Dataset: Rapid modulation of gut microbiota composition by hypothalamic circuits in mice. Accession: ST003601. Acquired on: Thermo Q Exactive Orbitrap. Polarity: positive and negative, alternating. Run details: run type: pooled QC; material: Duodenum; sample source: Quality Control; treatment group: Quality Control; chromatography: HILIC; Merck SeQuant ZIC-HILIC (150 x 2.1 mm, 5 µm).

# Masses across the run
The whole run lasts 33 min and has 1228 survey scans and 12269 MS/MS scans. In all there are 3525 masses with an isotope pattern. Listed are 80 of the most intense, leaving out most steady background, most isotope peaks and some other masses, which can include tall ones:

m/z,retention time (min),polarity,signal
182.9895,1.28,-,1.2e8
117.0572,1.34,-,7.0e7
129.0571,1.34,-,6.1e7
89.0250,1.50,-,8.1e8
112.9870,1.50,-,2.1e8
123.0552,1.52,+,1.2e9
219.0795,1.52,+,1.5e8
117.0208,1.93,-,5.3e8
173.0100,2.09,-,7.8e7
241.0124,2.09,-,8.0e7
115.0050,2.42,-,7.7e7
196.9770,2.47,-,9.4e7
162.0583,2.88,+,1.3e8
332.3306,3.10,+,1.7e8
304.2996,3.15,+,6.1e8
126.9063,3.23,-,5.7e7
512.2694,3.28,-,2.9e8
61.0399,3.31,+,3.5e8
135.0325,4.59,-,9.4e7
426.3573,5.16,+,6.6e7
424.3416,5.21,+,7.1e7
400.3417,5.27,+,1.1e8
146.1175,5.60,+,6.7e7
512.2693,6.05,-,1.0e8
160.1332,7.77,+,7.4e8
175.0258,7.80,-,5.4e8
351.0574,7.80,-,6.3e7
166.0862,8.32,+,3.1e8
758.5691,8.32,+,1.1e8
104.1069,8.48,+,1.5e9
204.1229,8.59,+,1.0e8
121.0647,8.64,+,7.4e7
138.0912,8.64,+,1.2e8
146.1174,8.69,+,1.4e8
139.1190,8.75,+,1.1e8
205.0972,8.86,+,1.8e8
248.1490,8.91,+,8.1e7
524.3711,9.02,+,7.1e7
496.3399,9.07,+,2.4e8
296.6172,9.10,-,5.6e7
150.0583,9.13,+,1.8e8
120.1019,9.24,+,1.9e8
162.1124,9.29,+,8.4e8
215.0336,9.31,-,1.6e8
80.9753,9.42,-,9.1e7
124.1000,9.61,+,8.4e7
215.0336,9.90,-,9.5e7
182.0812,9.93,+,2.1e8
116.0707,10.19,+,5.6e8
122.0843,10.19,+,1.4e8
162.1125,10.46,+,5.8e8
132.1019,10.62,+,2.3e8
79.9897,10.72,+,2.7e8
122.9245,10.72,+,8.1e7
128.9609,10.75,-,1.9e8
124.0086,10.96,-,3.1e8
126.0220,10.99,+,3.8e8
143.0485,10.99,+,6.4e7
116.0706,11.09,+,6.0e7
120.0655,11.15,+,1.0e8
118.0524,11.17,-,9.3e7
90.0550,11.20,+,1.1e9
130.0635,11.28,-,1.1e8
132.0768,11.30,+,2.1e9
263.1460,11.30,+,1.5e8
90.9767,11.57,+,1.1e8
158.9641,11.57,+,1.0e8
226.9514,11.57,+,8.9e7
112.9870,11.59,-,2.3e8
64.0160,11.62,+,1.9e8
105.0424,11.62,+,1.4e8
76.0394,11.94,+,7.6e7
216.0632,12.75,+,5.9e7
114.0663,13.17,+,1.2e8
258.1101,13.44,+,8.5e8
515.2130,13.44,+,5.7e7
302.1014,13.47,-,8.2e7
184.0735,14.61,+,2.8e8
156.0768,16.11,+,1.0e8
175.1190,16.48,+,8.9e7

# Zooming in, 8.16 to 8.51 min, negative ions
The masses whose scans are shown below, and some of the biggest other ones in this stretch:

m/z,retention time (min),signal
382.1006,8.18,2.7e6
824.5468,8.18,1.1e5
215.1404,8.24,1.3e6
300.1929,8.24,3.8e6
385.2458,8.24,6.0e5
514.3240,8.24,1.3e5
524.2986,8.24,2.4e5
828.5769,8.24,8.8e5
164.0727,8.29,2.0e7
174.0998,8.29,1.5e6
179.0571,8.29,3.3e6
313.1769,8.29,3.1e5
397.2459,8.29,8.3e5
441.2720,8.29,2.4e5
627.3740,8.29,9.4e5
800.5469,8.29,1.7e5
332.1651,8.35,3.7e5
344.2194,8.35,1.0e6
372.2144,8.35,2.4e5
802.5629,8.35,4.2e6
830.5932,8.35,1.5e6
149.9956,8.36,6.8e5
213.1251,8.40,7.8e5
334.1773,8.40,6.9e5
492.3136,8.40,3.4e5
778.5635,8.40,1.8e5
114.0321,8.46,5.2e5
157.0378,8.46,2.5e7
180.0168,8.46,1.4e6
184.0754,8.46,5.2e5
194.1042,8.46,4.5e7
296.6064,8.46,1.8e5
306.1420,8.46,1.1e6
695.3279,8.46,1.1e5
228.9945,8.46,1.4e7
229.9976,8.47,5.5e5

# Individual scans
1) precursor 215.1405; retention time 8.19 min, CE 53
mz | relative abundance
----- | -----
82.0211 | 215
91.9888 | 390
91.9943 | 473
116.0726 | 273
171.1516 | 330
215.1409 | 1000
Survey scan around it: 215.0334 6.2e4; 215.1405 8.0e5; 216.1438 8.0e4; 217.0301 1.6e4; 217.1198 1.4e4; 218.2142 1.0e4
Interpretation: Ion formula probably C10H19N2O3-.

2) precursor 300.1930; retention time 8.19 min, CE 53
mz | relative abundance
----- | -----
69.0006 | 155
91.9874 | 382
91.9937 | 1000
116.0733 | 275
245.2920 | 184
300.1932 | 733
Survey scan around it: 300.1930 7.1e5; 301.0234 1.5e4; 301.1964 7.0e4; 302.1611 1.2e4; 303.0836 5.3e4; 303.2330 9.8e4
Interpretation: Ion formula C14H26N3O4-; adduct and structure open. This scan alone may not settle the call. Much of the strong signal is not assigned to this ion.

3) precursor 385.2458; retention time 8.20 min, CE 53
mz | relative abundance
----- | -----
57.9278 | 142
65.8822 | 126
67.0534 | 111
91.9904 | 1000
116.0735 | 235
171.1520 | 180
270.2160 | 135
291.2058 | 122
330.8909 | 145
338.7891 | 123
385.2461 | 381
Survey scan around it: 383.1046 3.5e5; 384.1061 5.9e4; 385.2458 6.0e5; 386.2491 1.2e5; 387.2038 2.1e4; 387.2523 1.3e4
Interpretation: Tentative formulas, best first: C18H33N4O5-, score 0.13.

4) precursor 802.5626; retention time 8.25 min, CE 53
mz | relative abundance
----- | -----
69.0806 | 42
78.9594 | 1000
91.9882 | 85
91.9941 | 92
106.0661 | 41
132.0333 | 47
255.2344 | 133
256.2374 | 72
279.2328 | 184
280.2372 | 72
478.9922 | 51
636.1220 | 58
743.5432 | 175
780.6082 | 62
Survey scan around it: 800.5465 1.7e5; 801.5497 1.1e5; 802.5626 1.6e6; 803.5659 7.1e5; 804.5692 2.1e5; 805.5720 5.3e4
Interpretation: C43H81NO10P-; most likely C42H80NO8P as [M+HCOO]-. No structure assigned. Class: Glycerophospholipids. This scan alone may not settle the call.

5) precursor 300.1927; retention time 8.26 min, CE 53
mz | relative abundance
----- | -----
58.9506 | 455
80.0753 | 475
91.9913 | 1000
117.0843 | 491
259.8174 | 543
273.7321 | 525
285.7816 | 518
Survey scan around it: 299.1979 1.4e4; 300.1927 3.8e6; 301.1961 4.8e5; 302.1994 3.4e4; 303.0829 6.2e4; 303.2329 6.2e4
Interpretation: Ion formula C14H26N3O4-; adduct and structure open. This scan alone may not settle the call. Much of the strong signal is not assigned to this ion.

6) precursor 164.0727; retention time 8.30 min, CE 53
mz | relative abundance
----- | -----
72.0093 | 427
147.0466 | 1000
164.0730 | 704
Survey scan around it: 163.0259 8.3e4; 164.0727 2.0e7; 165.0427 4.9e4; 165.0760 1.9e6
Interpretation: Precursor loses NH3 to 147.0466. By mass alone: 72.0093 C2H2NO2-.

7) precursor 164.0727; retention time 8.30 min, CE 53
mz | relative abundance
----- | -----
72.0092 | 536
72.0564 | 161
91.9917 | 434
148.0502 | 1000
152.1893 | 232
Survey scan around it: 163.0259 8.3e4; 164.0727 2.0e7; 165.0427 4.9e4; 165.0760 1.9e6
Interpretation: By mass alone: 72.0092 C2H2NO2-.

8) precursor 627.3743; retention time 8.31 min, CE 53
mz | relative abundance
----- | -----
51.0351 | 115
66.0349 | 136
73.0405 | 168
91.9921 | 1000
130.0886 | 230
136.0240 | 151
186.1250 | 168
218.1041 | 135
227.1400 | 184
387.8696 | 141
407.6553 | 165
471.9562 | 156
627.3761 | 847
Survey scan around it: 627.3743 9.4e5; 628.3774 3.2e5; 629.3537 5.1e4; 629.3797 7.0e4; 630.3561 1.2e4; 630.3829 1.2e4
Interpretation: By mass alone: 73.0405 C2H5N2O-, 66.0349 C4H4N-.

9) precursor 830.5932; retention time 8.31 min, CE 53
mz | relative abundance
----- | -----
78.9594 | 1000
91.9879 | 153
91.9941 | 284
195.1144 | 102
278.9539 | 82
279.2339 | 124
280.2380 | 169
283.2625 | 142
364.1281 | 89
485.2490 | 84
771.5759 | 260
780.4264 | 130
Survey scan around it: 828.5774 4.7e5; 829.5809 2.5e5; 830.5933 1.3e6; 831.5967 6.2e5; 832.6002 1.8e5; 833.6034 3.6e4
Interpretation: Ion formula probably C45H85NO10P-. This scan alone may not settle the call.

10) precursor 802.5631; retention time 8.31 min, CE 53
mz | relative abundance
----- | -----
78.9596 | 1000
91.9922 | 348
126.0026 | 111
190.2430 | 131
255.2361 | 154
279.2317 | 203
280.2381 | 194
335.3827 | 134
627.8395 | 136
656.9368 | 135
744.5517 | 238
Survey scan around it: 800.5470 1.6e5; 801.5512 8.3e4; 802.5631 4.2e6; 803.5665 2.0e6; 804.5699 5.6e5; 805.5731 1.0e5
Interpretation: Ion formula C43H81NO10P-; adduct and structure open. This scan alone may not settle the call.

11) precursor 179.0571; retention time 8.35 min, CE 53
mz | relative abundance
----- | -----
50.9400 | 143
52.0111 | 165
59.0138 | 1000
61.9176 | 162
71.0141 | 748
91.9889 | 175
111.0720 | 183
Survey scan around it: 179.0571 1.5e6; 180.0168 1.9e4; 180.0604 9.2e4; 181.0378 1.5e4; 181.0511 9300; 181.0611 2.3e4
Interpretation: Tentative formulas, best first: C7H7N4O2-, score 0.34. By mass alone: 71.0141 C3H3O2-, 59.0138 C2H3O2-.

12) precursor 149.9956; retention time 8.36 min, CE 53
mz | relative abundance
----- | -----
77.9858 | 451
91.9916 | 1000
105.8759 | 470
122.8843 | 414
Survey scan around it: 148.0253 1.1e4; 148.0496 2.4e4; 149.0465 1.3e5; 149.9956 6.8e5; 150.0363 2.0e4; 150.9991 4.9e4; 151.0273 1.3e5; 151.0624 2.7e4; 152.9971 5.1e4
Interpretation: Reads as inorganic or metal-containing ion.

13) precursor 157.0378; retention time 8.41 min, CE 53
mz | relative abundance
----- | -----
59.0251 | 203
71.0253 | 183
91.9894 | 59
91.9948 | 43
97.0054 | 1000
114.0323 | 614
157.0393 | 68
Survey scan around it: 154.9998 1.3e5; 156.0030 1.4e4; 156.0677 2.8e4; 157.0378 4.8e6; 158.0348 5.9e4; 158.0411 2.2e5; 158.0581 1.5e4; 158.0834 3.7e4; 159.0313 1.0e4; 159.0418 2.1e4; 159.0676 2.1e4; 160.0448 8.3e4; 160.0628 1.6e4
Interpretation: Precursor loses HNCO to 114.0323. By mass alone: 71.0253 C2H3N2O-.

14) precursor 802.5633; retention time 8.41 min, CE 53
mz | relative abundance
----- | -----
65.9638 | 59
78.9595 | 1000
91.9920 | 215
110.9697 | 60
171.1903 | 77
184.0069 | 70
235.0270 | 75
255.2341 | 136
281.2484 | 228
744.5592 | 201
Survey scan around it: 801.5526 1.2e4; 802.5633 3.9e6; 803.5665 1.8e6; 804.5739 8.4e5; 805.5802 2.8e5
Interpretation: C43H81NO10P-; most likely C42H80NO8P as [M+HCOO]-. No structure assigned. Class: Glycerophospholipids. This scan alone may not settle the call.

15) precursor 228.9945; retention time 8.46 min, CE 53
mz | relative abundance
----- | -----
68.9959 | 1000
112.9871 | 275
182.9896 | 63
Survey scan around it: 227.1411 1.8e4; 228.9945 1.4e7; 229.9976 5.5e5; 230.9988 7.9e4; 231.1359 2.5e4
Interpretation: Ion formula probably C4H3F6O4-.

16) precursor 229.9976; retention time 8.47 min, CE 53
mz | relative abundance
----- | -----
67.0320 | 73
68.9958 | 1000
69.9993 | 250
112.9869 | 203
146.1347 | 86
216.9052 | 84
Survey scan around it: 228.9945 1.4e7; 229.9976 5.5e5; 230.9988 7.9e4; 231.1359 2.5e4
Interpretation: Ion formula C4H3F6O4-; adduct and structure open. Class: Organooxygen compounds. The selected precursor is its M+1 isotope peak.

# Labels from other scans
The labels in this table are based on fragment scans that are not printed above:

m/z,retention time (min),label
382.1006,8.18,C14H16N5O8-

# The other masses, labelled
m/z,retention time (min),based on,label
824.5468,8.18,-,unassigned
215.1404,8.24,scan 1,tentatively C10H19N2O3-
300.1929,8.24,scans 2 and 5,probably C14H26N3O4- (the spectrum may be mixed)
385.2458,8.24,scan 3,unassigned
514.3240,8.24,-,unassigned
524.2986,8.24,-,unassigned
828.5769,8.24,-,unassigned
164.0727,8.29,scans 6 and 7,unassigned
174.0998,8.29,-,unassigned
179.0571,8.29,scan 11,unassigned
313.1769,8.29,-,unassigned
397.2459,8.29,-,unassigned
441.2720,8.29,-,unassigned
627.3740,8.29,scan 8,unassigned
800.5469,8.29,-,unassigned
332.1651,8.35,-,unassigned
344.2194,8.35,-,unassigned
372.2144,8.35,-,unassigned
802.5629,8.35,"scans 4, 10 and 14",probably C42H80NO8P [M+HCOO]-
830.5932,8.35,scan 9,tentatively C45H85NO10P-
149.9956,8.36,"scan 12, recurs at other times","probably an inorganic or metal-containing ion (perhaps background, or a peak's tail)"
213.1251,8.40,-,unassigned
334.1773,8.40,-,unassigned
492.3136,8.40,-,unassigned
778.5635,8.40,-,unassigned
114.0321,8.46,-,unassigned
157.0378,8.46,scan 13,unassigned
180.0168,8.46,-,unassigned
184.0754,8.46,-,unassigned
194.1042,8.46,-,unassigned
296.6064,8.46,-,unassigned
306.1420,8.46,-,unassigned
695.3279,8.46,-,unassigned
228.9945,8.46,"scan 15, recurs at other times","tentatively C4H3F6O4- (perhaps background, or a peak's tail)"
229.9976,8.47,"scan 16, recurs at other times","perhaps an isotope peak of C4H3F6O4- (perhaps background, or a peak's tail)"